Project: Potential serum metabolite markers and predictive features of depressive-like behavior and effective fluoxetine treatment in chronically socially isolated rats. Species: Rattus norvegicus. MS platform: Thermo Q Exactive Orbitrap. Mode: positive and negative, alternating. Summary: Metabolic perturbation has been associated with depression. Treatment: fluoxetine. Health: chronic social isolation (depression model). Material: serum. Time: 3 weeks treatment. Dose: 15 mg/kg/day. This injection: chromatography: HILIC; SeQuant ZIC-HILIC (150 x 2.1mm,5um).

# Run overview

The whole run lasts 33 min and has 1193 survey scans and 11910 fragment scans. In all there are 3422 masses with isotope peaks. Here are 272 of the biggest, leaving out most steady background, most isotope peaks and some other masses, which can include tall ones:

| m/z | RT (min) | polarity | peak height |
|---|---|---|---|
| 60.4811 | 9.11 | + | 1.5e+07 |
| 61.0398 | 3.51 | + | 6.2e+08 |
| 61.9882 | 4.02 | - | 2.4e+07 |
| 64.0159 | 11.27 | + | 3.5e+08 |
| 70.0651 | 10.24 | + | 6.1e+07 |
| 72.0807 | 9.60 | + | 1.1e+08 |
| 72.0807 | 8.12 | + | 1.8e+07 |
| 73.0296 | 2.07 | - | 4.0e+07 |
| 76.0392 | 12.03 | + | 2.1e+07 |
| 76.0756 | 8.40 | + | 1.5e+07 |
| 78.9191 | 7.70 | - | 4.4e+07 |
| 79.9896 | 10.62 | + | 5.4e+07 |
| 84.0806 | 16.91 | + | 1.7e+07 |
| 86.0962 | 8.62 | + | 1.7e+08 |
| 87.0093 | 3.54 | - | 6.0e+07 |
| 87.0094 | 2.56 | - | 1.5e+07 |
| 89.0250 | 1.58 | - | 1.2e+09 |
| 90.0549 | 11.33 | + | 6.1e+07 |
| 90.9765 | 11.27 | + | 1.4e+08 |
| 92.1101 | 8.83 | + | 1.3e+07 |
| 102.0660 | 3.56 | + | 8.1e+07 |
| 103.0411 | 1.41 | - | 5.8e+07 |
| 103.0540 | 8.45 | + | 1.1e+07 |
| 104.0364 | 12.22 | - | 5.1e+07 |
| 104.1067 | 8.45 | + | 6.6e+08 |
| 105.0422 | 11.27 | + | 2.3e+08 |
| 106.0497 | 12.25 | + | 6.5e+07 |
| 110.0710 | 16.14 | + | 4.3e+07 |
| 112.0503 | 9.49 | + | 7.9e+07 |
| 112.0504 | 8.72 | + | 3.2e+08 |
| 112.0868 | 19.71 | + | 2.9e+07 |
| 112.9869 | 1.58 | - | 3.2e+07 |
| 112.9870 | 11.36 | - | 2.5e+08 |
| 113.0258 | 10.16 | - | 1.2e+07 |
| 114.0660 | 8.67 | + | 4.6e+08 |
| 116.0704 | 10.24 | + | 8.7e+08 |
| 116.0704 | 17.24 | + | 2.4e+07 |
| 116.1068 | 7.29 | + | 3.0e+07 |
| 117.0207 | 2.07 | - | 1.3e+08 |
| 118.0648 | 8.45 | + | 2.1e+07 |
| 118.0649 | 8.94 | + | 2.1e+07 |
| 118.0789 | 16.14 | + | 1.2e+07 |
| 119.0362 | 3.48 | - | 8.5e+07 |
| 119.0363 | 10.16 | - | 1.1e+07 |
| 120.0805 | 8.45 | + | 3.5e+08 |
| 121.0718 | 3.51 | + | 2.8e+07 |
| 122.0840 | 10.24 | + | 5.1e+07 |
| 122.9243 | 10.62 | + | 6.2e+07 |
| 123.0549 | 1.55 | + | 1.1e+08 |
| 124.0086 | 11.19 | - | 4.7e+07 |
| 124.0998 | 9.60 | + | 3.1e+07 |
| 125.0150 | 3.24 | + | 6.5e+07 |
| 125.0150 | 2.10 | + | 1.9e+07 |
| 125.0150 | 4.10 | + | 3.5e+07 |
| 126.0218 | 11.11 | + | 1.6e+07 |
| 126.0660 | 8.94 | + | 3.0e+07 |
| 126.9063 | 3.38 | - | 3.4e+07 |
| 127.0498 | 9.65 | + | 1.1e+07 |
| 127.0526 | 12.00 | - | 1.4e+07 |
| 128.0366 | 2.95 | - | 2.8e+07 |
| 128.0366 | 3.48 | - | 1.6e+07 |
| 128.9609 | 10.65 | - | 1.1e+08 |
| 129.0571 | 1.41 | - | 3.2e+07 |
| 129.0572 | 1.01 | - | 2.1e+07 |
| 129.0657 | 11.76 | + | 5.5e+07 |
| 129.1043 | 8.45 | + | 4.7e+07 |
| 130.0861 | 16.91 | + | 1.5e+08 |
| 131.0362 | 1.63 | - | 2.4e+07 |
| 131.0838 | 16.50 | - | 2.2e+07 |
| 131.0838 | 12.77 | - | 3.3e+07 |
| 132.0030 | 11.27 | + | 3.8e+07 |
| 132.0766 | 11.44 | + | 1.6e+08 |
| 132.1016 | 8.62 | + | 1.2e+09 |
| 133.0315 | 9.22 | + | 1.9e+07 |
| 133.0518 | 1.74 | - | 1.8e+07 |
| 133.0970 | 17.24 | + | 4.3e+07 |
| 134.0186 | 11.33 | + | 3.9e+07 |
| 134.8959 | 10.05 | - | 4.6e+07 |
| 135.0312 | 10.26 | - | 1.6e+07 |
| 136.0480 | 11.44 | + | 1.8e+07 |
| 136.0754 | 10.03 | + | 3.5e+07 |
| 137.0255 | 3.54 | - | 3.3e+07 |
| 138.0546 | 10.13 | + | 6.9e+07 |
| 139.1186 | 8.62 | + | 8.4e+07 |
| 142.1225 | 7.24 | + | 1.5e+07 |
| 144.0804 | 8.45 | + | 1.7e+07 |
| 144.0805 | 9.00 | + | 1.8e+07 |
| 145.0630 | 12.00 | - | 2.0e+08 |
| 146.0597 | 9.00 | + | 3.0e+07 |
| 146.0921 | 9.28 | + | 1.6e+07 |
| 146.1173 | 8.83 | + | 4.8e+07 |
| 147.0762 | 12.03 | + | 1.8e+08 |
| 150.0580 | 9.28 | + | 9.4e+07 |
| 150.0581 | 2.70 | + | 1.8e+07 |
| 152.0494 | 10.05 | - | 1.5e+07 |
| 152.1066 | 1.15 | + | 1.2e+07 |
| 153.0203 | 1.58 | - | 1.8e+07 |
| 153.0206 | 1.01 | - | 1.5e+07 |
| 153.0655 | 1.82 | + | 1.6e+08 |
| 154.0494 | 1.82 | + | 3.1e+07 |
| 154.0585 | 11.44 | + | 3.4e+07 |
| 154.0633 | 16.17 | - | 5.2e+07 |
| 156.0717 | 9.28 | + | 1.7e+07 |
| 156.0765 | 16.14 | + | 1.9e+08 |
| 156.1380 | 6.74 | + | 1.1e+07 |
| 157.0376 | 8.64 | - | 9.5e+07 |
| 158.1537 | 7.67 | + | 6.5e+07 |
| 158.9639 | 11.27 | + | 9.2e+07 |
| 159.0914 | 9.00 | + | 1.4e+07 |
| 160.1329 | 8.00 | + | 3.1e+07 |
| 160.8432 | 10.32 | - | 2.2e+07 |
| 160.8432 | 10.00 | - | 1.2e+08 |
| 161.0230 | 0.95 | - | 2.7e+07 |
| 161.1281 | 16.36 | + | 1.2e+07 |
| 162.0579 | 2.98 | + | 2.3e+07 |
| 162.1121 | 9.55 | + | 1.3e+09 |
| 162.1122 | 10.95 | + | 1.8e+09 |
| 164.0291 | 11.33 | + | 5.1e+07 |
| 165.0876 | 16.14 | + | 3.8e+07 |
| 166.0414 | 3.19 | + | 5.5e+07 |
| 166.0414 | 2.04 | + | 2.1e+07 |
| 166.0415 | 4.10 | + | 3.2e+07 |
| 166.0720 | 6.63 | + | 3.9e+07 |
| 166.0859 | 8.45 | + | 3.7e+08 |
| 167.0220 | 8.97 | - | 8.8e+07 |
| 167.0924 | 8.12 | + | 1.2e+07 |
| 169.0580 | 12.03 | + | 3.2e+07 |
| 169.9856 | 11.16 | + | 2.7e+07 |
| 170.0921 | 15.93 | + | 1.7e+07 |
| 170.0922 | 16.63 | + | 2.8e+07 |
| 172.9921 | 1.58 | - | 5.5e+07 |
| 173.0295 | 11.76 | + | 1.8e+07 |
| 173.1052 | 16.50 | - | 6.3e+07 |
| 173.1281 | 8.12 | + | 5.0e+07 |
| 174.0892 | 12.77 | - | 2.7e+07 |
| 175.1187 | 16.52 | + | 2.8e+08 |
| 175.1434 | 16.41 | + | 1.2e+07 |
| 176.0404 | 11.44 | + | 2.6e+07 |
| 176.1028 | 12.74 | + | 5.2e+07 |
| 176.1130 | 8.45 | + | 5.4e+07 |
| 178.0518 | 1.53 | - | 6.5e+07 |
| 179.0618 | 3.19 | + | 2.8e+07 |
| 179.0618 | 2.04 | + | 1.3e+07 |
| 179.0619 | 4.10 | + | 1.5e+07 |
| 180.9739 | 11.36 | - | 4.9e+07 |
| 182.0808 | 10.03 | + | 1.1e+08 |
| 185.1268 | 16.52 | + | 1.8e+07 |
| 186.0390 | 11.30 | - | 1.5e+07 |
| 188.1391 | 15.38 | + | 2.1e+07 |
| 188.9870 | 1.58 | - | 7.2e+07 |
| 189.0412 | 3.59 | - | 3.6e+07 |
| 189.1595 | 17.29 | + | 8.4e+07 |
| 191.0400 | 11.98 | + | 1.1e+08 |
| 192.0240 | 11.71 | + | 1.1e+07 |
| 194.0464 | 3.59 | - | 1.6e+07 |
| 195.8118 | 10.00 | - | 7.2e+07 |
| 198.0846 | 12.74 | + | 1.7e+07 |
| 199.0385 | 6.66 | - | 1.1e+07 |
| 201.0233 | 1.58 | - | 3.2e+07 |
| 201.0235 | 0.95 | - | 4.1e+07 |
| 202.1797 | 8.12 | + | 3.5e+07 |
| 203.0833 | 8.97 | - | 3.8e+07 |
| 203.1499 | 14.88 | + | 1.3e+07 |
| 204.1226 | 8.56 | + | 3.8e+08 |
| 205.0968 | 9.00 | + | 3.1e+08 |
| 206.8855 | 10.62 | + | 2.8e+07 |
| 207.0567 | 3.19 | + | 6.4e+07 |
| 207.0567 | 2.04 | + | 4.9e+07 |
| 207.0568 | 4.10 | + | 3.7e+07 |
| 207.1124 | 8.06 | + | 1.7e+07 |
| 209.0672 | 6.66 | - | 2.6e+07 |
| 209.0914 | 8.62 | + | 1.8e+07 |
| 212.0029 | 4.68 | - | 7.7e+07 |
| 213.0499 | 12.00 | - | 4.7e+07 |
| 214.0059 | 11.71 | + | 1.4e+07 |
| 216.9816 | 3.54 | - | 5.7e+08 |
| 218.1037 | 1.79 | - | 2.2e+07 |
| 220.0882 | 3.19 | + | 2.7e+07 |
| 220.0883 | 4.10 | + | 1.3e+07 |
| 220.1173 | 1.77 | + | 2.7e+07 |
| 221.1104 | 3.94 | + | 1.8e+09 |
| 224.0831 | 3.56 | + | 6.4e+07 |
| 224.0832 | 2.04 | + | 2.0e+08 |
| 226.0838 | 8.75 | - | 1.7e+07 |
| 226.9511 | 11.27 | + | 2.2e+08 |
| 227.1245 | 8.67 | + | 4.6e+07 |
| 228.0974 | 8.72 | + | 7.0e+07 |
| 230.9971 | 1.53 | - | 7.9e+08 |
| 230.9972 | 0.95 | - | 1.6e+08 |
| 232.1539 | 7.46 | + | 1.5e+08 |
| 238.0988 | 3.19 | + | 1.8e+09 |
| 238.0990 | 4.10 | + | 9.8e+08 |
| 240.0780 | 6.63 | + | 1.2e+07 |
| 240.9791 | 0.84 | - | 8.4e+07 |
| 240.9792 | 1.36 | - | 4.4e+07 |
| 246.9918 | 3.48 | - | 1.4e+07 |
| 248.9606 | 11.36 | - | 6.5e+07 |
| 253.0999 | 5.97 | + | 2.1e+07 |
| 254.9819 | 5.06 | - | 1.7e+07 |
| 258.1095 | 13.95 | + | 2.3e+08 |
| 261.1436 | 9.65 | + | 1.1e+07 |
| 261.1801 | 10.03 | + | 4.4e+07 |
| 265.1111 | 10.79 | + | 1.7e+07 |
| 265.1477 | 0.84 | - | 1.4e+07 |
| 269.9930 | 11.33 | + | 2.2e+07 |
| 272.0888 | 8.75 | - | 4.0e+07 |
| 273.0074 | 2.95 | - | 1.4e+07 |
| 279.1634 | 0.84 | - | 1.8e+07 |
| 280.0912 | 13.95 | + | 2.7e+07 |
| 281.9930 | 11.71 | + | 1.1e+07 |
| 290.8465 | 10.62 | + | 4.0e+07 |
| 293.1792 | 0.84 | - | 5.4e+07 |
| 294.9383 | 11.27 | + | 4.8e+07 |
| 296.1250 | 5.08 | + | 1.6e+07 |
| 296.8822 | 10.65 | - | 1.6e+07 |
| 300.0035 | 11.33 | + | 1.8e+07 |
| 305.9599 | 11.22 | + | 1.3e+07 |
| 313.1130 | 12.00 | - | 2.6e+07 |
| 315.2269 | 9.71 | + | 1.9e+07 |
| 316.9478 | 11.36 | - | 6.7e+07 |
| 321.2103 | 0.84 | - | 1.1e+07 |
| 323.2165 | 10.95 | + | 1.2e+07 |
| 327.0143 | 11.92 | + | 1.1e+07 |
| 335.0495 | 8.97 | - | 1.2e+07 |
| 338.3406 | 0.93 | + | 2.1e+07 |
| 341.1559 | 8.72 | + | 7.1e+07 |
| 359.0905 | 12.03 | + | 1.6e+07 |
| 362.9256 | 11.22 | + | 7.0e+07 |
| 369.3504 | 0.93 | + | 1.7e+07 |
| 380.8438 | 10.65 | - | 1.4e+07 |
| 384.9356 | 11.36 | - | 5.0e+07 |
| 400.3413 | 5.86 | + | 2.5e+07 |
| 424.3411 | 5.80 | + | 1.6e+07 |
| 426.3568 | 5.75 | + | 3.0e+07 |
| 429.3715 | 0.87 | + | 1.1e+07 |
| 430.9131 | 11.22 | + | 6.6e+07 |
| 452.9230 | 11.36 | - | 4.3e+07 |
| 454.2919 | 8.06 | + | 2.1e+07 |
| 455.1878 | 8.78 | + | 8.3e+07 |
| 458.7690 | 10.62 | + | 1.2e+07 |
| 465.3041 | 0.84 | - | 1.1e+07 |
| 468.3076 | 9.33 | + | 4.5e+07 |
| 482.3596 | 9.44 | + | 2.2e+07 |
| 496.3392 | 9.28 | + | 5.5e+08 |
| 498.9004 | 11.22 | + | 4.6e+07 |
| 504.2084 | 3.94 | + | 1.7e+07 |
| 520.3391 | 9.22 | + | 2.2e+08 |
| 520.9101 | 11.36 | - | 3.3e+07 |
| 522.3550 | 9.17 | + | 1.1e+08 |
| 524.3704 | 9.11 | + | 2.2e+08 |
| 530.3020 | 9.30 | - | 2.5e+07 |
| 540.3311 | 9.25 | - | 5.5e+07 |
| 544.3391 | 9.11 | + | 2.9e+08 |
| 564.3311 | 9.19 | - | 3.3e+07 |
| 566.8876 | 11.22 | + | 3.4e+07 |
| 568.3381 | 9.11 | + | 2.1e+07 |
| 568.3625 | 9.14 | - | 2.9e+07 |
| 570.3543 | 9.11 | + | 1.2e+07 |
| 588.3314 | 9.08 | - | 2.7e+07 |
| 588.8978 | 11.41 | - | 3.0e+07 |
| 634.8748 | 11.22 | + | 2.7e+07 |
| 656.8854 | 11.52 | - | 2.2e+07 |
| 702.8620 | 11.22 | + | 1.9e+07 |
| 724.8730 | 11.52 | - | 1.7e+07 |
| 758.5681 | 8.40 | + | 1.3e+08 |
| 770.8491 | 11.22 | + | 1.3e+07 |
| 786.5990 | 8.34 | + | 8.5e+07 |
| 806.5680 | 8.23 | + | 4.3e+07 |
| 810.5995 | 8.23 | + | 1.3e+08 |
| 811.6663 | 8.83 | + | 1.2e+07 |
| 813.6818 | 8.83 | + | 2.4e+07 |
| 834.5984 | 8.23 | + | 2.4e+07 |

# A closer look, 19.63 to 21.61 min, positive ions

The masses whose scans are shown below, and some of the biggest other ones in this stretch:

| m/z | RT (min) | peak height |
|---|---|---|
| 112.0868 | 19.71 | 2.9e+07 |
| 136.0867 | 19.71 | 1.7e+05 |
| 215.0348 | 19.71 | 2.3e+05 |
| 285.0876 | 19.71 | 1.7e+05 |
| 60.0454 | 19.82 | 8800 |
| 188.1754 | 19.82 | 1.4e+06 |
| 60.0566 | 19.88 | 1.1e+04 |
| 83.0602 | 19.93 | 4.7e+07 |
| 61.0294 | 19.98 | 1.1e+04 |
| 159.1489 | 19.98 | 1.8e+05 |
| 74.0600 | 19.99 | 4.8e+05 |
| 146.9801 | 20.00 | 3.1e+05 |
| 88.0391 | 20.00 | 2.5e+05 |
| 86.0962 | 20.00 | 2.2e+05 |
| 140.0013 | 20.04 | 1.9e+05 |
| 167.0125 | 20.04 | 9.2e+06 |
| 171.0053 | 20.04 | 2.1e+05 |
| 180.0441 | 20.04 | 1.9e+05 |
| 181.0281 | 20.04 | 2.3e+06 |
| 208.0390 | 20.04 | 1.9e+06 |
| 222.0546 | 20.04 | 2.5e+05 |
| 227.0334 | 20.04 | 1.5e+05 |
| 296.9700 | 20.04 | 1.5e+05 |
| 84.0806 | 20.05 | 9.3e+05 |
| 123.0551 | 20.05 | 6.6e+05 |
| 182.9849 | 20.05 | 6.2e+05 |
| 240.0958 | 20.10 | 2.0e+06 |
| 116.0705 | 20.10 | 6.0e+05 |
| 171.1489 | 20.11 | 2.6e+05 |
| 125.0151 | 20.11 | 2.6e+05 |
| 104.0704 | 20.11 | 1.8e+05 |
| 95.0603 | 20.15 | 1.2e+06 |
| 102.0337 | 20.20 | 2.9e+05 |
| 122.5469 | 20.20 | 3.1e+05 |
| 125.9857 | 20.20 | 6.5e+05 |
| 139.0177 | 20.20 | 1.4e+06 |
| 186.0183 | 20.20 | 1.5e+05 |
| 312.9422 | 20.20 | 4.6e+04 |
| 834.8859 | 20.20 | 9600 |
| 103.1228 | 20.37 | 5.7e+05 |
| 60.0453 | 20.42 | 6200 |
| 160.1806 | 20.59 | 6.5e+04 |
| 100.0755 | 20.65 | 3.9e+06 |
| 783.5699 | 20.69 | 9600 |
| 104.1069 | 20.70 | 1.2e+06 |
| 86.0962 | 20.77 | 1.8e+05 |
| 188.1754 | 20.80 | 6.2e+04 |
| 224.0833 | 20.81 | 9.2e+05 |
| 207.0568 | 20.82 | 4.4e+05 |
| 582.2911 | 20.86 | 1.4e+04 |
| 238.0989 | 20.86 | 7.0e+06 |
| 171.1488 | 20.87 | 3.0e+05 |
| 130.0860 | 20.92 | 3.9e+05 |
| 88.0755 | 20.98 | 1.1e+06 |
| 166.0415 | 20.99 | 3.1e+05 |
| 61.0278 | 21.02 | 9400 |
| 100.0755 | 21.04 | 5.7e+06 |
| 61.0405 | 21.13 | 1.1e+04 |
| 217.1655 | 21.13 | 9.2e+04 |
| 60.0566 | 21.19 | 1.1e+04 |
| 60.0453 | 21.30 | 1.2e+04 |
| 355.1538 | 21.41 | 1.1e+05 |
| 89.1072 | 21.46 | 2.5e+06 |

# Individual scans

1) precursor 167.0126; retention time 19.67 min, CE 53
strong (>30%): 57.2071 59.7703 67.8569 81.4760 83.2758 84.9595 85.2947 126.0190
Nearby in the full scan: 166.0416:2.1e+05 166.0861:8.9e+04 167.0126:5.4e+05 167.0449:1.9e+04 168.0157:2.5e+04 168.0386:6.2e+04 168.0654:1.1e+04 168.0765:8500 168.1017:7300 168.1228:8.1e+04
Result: Reads as inorganic or metal-containing ion. A better scan would help confirm this.

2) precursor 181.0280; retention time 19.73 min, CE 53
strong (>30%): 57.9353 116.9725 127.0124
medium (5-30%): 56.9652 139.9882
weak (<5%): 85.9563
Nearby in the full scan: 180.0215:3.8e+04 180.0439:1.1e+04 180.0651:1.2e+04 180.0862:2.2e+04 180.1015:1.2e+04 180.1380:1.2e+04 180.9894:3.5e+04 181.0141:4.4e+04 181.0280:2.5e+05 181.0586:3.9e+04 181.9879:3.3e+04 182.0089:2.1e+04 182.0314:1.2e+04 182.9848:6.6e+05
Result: Reads as inorganic or metal-containing ion.

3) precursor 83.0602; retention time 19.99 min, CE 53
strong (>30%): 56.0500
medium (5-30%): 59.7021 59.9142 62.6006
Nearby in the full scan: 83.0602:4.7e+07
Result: [M+H]+ of C4H6N2; best candidate, uncertain: Fomepizole, Cc1cn[nH]c1. A better scan would help confirm this.
Possible structures for C4H6N2 [M+H]+ (probability):
Fomepizole, Cc1cn[nH]c1, p=60%
4-methylimidazole, Cc1cnc[nH]1, p=8%
something else, p=32%
Peak formulas, by exact mass:
56.0500 = C3H6N+ (loss of HCN)

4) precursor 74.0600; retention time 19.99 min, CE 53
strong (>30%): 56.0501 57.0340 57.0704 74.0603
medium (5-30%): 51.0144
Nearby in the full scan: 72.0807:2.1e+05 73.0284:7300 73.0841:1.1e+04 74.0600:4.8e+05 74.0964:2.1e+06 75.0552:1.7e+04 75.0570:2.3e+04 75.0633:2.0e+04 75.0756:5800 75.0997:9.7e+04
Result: C3H8NO+; most likely C3H7NO as [M+H]+. No structure assigned. The spectrum may be mixed.
Possible structures for C3H7NO [M+H]+ (probability):
Aminoacetone, CC(=O)CN, p=51%
something else, p=49%
Peak formulas, by exact mass:
56.0501 = C3H6N+ (loss of H2O)
57.0340 = C3H5O+ (loss of NH3)
74.0603 = precursor

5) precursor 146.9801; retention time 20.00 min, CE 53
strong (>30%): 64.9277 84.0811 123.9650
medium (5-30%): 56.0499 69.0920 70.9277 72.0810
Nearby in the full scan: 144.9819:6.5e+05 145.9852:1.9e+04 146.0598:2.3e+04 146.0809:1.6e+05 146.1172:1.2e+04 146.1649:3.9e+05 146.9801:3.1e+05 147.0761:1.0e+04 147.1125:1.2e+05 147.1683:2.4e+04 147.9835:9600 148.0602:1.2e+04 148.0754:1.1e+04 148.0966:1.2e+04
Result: Reads as inorganic or metal-containing ion.

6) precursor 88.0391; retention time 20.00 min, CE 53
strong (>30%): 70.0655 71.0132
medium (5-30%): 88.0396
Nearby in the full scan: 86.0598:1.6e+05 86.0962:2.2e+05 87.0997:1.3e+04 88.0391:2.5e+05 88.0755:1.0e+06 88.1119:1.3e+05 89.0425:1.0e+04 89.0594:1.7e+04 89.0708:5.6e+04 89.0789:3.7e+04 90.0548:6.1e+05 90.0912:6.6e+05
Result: Ion formula C3H6NO2+; adduct and structure open. The spectrum may be mixed.

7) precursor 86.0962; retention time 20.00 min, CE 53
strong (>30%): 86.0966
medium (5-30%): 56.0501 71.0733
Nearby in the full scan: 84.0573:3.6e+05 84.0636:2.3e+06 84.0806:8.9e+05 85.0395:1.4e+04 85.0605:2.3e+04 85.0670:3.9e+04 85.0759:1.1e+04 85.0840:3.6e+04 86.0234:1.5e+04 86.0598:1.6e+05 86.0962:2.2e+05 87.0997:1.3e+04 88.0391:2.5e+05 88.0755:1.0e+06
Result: Ion formula C5H12N+; adduct and structure open. A better scan would help confirm this.
Peak formulas, by exact mass:
56.0501 = C3H6N+ (loss of C2H6)
86.0966 = precursor

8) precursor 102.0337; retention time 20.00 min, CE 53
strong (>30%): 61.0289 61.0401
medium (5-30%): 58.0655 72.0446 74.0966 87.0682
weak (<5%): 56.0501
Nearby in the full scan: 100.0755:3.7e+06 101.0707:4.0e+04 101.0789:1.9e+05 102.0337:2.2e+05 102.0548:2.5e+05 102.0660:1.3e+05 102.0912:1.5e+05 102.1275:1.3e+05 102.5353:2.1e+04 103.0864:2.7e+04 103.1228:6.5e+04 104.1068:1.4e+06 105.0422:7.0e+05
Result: Not annotated. The spectrum may be mixed.

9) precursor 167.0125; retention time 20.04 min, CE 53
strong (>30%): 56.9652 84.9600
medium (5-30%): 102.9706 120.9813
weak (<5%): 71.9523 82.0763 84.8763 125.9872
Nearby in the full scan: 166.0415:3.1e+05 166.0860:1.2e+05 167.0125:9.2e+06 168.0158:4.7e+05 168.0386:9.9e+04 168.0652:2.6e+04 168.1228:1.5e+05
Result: Probably not a sample metabolite as such: calcium adduct ion, CaC5H7N2O2+.

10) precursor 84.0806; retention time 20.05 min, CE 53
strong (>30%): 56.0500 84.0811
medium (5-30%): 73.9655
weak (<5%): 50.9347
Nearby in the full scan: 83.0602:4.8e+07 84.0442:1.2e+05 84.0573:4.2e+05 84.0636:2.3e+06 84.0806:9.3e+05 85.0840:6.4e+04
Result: C5H10N+; most likely C5H9N as [M+H]+. No structure assigned. The spectrum may be mixed.
Possible structures for C5H9N [M+H]+ (probability):
2-Methylbutyronitrile, CCC(C)C#N, p=26%
1-methyl-1-azaspiro[2.2]pentane, CN1CC12CC2, p=3%
something else, p=71%
Peak formulas, by exact mass:
56.0500 = C3H6N+ (loss of C2H4)
84.0811 = precursor

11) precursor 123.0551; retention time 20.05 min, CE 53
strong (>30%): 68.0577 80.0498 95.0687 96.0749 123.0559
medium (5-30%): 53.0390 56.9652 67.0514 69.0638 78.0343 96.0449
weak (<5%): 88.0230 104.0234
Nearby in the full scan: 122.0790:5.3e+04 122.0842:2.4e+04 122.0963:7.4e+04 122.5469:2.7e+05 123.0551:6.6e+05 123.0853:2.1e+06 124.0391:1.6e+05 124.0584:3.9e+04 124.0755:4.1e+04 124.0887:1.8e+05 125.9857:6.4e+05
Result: Ion formula C6H7N2O+; adduct and structure open. The spectrum may be mixed.

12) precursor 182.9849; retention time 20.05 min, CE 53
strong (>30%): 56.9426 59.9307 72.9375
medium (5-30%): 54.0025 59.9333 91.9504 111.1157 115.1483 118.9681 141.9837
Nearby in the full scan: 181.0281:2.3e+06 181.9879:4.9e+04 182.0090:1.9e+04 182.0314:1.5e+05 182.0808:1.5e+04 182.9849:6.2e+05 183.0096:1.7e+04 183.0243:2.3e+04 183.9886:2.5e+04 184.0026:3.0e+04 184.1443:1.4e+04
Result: Reads as inorganic or metal-containing ion.

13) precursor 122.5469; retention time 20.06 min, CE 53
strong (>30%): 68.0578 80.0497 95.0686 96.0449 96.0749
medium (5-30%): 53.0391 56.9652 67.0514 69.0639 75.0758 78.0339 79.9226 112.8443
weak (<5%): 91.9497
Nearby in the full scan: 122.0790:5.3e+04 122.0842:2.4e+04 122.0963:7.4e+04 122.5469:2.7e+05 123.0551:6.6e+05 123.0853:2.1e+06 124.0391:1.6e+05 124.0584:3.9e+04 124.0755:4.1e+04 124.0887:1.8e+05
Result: No confident match or formula.

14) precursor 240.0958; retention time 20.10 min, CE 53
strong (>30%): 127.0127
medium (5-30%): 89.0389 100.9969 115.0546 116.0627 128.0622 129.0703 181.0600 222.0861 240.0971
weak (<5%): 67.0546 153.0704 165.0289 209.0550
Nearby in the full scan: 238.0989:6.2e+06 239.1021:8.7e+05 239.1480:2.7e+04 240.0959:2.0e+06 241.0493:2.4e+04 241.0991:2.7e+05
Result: Ion formula C13H17ClNO+; adduct and structure open. The selected precursor is its M+2 isotope peak.

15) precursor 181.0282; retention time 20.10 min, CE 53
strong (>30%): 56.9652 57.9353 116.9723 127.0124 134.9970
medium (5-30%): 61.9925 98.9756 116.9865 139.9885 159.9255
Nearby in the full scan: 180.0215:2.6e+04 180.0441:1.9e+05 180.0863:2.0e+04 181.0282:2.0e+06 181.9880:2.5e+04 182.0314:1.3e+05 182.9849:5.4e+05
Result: Reads as inorganic or metal-containing ion.

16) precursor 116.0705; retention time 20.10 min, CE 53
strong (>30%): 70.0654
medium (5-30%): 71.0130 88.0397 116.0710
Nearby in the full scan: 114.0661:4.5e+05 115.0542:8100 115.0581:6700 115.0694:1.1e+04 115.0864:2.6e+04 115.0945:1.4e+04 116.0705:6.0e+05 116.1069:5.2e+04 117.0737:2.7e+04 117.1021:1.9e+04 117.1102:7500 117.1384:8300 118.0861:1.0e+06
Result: [M+H]+ of C5H9NO2; best candidate, uncertain: Proline, O=C(O)C1CCCN1.
Possible structures for C5H9NO2 [M+H]+ (probability):
Proline, O=C(O)C1CCCN1, p=59%
something else, p=41%
Peak formulas, by exact mass:
70.0654 = C4H8N+ (loss of CH2O2)
71.0130 = C3H3O2+ (loss of C2H7N)
88.0397 = C3H6NO2+ (loss of C2H4)
116.0710 = precursor

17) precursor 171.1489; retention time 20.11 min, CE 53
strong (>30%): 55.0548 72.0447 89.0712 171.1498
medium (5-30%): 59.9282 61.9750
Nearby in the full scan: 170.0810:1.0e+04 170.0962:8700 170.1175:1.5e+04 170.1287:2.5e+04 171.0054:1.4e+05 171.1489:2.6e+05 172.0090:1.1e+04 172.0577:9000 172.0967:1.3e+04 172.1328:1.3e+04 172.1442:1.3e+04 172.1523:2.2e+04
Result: C9H19N2O+; most likely C9H18N2O as [M+H]+. No structure assigned.
Possible structures for C9H18N2O [M+H]+ (probability):
3-Cyclohexyl-1,1-dimethylurea, CN(C)C(=O)NC1CCCCC1, p=28%
1-Cyclohexyl-3-ethylurea, CCNC(=O)NC1CCCCC1, p=7%
something else, p=65%
Peak formulas, by exact mass:
55.0548 = C4H7+
72.0447 = C3H6NO+ (loss of C6H13N)
89.0712 = C3H9N2O+ (loss of C6H10)
171.1498 = precursor

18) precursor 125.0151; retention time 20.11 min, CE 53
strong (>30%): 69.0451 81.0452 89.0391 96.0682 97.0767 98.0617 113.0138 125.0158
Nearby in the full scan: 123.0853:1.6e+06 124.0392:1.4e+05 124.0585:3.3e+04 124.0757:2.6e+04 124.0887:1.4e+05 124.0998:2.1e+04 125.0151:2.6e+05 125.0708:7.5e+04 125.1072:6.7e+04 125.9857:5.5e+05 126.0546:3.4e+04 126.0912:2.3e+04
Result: Ion formula probably C7H6Cl+. A better scan would help confirm this.

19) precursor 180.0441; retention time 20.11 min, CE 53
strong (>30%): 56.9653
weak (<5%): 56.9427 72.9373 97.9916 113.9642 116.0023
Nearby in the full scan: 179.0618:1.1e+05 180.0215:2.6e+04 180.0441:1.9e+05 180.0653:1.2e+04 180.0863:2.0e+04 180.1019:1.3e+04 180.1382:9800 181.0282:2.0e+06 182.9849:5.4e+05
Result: Probably not a sample metabolite as such: calcium adduct ion, CaC6H10N3O+.

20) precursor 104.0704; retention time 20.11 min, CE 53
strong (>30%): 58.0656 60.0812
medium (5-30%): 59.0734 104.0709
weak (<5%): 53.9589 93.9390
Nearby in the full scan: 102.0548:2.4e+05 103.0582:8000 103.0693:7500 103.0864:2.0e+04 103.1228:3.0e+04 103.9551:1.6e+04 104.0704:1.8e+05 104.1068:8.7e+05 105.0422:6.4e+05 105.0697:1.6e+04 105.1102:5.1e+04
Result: C4H10NO2+; most likely C4H9NO2 as [M+H]+. No structure assigned. The spectrum may be mixed.
Peak formulas, by exact mass:
58.0656 = C3H8N+ (loss of CH2O2)
60.0812 = C3H10N+ (loss of CO2)
104.0709 = precursor

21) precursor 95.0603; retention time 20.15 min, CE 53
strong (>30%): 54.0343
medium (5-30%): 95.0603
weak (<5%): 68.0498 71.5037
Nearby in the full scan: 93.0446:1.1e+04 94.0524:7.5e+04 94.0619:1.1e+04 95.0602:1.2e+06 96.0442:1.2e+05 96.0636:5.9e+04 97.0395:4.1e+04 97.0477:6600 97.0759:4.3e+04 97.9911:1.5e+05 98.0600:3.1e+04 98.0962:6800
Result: Ion formula C5H7N2+; adduct and structure open.
Peak formulas, by exact mass:
54.0343 = C3H4N+ (loss of C2H3N)
68.0498 = C4H6N+ (loss of HCN)
95.0603 = precursor

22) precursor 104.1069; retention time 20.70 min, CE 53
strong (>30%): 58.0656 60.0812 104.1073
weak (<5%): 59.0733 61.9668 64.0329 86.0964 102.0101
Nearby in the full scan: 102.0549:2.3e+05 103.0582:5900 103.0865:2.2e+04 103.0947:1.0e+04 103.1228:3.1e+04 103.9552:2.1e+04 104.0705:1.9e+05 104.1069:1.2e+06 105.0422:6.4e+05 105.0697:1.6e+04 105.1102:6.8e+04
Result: Ion formula C5H14NO+; adduct and structure open. Likely class: Organonitrogen compounds.
Peak formulas, by exact mass:
58.0656 = C3H8N+ (loss of C2H6O)
60.0812 = C3H10N+ (loss of C2H4O)
104.1073 = precursor

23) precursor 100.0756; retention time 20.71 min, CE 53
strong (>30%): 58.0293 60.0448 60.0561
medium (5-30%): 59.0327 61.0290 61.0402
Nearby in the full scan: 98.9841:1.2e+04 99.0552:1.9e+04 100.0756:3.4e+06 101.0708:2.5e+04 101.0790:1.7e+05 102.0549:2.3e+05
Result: Ion formula C5H10NO+; adduct and structure open.
Peak formulas, by exact mass:
58.0293 = C2H4NO+ (loss of C3H6)
60.0448 = C2H6NO+ (loss of C3H4)

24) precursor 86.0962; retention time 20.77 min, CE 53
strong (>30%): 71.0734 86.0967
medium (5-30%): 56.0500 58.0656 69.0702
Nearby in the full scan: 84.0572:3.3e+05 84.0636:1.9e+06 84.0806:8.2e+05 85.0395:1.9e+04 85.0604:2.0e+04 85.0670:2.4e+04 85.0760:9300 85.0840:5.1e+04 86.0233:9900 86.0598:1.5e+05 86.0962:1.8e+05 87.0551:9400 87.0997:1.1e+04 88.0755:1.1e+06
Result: Ion formula C5H12N+; adduct and structure open.
Peak formulas, by exact mass:
56.0500 = C3H6N+ (loss of C2H6)
58.0656 = C3H8N+ (loss of C2H4)
69.0702 = C5H9+ (loss of NH3)
86.0967 = precursor

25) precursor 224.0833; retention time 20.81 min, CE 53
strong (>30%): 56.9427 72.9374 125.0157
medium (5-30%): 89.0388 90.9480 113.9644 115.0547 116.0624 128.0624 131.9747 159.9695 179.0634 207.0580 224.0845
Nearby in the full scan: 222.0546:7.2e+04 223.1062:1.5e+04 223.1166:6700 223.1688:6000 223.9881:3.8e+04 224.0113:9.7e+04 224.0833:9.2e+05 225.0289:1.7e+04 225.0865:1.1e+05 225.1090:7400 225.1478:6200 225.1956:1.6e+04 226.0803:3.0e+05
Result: Ion formula C12H15ClNO+; adduct and structure open.
Peak formulas, by exact mass:
89.0388 = C7H5+
115.0547 = C9H7+
125.0157 = C7H6Cl+ (loss of C5H9NO)
179.0634 = C11H12Cl+ (loss of CH3NO)
207.0580 = C12H12ClO+ (loss of NH3)
224.0845 = precursor

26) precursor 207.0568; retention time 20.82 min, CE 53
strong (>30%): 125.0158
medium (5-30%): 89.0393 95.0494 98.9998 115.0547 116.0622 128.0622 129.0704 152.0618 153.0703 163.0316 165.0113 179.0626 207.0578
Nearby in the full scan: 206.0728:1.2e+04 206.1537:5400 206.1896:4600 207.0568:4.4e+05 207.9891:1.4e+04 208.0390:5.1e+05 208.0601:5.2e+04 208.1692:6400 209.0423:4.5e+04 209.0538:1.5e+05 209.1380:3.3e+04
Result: Ion formula C12H12ClO+; adduct and structure open.
Peak formulas, by exact mass:
89.0393 = C7H5+
95.0494 = C6H7O+
98.9998 = C5H4Cl+
115.0547 = C9H7+ (loss of C3H5ClO)
116.0622 = C9H8+•
125.0158 = C7H6Cl+ (loss of C5H6O)
128.0622 = C10H8+•
129.0704 = C10H9+ (loss of C2H3ClO)
153.0703 = C12H9+
163.0316 = C10H8Cl+ (loss of C2H4O)
165.0113 = C9H6ClO+ (loss of C3H6)
179.0626 = C11H12Cl+ (loss of CO)
207.0578 = precursor

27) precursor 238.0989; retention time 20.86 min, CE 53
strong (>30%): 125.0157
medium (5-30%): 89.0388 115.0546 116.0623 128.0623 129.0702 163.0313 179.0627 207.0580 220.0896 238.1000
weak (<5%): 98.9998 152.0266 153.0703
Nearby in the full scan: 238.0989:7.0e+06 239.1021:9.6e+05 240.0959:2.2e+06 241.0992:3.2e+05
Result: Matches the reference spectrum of Ketamine. Formula C13H16ClNO, ion [M+H]+, structure C1(=O)CCCCC1(NC)c1ccccc1Cl. Stereochemistry is not determined.
Peak formulas, by exact mass:
89.0388 = C7H5+
98.9998 = C5H4Cl+
115.0546 = C9H7+
125.0157 = C7H6Cl+ chlorobenzyl
128.0623 = C10H8+•
129.0702 = C10H9+
152.0266 = C8H7ClN+ (loss of C5H10O)
163.0313 = C10H8Cl+ (loss of C3H9NO)
238.1000 = precursor

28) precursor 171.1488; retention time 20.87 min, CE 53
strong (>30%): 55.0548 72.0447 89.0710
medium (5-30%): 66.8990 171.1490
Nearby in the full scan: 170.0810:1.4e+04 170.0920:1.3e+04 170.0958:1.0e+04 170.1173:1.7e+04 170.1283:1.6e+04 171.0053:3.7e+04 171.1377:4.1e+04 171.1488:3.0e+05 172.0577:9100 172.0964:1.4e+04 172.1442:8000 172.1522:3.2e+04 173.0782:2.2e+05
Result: C9H19N2O+; most likely C9H18N2O as [M+H]+. No structure assigned.
Possible structures for C9H18N2O [M+H]+ (probability):
3-Cyclohexyl-1,1-dimethylurea, CN(C)C(=O)NC1CCCCC1, p=33%
N,N,4,4,6-pentamethyl-5,6-dihydro-1,3-oxazin-2-amine, CC1CC(C)(C)N=C(N(C)C)O1, p=5%
something else, p=62%
Peak formulas, by exact mass:
55.0548 = C4H7+
72.0447 = C3H6NO+ (loss of C6H13N)
89.0710 = C3H9N2O+ (loss of C6H10)
171.1490 = precursor

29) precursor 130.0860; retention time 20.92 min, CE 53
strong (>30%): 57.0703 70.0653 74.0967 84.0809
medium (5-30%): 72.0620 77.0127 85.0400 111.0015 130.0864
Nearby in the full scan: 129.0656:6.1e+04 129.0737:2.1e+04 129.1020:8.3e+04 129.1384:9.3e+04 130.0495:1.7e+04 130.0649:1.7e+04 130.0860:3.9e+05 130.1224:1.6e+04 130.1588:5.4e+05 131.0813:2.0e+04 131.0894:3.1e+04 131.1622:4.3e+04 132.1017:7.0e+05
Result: C6H12NO2+; most likely C6H11NO2 as [M+H]+. No structure assigned.
Possible structures for C6H11NO2 [M+H]+ (probability):
2-iminohexanoic acid, CCCCC(=N)C(=O)O, p=4%
2-imino-3-methylpentanoic acid, CCC(C)C(=N)C(=O)O, p=4%
Pipecolic acid, O=C(O)C1CCCCN1, p=3%
something else, p=89%
Peak formulas, by exact mass:
57.0703 = C4H9+ (loss of C2H3NO2)
70.0653 = C4H8N+ (loss of C2H4O2)
74.0967 = C4H12N+ (loss of C2O2)
84.0809 = C5H10N+ (loss of CH2O2)
130.0864 = precursor

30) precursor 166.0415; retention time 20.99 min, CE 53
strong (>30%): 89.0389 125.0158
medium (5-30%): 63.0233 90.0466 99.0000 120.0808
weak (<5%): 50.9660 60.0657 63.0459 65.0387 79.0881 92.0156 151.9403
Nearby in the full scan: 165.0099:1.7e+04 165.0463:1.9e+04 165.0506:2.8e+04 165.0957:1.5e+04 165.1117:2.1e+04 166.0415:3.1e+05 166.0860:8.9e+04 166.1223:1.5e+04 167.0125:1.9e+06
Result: Ion formula C9H9ClN+; adduct and structure open.
Peak formulas, by exact mass:
63.0233 = C5H3+
65.0387 = C5H5+
89.0389 = C7H5+ (loss of C2H4ClN)
90.0466 = C7H6+•
99.0000 = C5H4Cl+ (loss of C4H5N)
125.0158 = C7H6Cl+ (loss of C2H3N)

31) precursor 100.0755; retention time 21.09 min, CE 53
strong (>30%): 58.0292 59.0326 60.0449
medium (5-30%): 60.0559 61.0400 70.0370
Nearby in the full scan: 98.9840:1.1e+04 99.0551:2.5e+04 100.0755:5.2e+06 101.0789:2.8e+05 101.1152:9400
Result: Ion formula C5H10NO+; adduct and structure open.
Peak formulas, by exact mass:
58.0292 = C2H4NO+ (loss of C3H6)
60.0449 = C2H6NO+ (loss of C3H4)

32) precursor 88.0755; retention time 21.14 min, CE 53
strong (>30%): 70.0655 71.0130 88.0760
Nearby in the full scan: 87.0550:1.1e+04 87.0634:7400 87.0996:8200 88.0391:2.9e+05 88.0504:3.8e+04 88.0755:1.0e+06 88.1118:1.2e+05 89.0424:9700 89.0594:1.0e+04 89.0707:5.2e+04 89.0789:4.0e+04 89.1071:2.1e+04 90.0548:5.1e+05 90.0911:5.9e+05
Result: C4H10NO+; most likely C4H9NO as [M+H]+. No structure assigned.
Possible structures for C4H9NO [M+H]+ (probability):
2-(1-Aziridinyl)ethanol, OCCN1CC1, p=17%
pyrrolidin-3-ol, OC1CCNC1, p=6%
Morpholine, C1COCCN1, p=6%
3-aminobutan-2-one, CC(=O)C(C)N, p=4%
something else, p=67%
Peak formulas, by exact mass:
70.0655 = C4H8N+ (loss of H2O)
88.0760 = precursor

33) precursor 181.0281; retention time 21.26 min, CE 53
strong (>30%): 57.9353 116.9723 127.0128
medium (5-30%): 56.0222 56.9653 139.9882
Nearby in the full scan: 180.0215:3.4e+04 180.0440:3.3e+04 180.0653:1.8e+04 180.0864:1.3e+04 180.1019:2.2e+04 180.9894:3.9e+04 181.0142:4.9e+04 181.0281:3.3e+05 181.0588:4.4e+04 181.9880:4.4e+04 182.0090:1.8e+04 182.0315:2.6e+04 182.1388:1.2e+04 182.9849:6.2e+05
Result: Reads as inorganic or metal-containing ion.

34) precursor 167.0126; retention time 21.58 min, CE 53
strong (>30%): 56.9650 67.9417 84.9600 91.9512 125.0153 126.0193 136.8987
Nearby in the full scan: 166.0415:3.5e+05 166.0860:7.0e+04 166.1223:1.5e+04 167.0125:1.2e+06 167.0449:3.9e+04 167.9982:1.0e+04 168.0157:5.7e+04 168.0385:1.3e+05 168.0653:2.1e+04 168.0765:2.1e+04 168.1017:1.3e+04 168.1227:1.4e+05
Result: Reads as inorganic or metal-containing ion. A better scan would help confirm this.

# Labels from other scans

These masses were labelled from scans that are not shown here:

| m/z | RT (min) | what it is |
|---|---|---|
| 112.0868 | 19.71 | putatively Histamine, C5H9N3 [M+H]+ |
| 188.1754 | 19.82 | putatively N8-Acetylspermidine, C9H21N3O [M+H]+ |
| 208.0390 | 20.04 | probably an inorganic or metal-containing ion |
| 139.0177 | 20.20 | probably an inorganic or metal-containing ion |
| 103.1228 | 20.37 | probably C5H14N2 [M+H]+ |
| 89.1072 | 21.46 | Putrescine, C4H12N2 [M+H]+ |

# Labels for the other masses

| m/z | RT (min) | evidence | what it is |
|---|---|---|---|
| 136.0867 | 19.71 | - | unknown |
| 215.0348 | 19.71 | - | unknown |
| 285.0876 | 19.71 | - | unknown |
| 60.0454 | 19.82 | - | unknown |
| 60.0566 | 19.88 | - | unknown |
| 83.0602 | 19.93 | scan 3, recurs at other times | tentatively Fomepizole, C4H6N2 [M+H]+ (perhaps background, or a peak's tail) |
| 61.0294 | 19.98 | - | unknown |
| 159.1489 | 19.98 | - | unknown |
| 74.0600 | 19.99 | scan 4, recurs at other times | probably C3H7NO [M+H]+ (the spectrum may be mixed) (perhaps background, or a peak's tail) |
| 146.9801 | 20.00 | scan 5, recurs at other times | probably an inorganic or metal-containing ion (perhaps background, or a peak's tail) |
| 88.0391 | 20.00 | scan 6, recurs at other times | probably C3H6NO2+ (the spectrum may be mixed) (perhaps background, or a peak's tail) |
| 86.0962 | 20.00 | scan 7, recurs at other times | probably C5H12N+ (perhaps background, or a peak's tail) |
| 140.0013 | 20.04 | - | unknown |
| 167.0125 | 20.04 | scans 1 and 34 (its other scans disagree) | probably an inorganic or metal-containing ion |
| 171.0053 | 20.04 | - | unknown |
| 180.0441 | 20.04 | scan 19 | probably a calcium adduct ion |
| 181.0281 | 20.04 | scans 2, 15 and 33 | probably an inorganic or metal-containing ion |
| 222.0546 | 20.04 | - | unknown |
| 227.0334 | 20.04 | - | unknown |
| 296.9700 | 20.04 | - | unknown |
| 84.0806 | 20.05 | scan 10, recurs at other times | probably C5H9N [M+H]+ (the spectrum may be mixed) (perhaps background, or a peak's tail) |
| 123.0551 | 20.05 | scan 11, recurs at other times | probably C6H7N2O+ (the spectrum may be mixed) (perhaps background, or a peak's tail) |
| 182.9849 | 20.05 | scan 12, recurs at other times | probably an inorganic or metal-containing ion (perhaps background, or a peak's tail) |
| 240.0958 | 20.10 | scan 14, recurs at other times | perhaps an isotope peak of C13H17ClNO+ (perhaps background, or a peak's tail) |
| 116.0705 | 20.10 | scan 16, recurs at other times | tentatively Proline, C5H9NO2 [M+H]+ (perhaps background, or a peak's tail) |
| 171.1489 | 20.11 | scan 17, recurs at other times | probably C9H18N2O [M+H]+ (perhaps background, or a peak's tail) |
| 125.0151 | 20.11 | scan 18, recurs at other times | tentatively C7H6Cl+ (perhaps background, or a peak's tail) |
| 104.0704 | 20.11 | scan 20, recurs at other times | probably C4H9NO2 [M+H]+ (the spectrum may be mixed) (perhaps background, or a peak's tail) |
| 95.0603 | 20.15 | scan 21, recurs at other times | C5H7N2+ (perhaps background, or a peak's tail) |
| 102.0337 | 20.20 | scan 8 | unknown |
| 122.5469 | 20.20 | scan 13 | unknown |
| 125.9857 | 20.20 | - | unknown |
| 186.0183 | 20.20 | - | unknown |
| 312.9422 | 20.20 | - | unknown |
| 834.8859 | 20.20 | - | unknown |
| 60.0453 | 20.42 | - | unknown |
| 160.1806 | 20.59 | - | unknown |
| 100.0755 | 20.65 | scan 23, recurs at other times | C5H10NO+ (perhaps background, or a peak's tail) |
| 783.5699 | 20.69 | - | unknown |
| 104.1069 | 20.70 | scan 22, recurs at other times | C5H14NO+ (perhaps background, or a peak's tail) |
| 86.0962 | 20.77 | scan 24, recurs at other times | C5H12N+ (perhaps background, or a peak's tail) |
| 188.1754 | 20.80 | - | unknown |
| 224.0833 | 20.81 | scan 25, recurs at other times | C12H15ClNO+ (perhaps background, or a peak's tail) |
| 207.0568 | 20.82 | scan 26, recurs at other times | C12H12ClO+ (perhaps background, or a peak's tail) |
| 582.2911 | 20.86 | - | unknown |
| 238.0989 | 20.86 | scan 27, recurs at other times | putatively Ketamine, C13H16ClNO [M+H]+ (perhaps background, or a peak's tail) |
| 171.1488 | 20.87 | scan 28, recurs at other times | probably C9H18N2O [M+H]+ (perhaps background, or a peak's tail) |
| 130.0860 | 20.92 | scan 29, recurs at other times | probably C6H11NO2 [M+H]+ (perhaps background, or a peak's tail) |
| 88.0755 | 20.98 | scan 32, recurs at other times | probably C4H9NO [M+H]+ (perhaps background, or a peak's tail) |
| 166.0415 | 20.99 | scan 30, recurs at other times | C9H9ClN+ (perhaps background, or a peak's tail) |
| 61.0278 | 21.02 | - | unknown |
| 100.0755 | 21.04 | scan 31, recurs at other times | C5H10NO+ (perhaps background, or a peak's tail) |
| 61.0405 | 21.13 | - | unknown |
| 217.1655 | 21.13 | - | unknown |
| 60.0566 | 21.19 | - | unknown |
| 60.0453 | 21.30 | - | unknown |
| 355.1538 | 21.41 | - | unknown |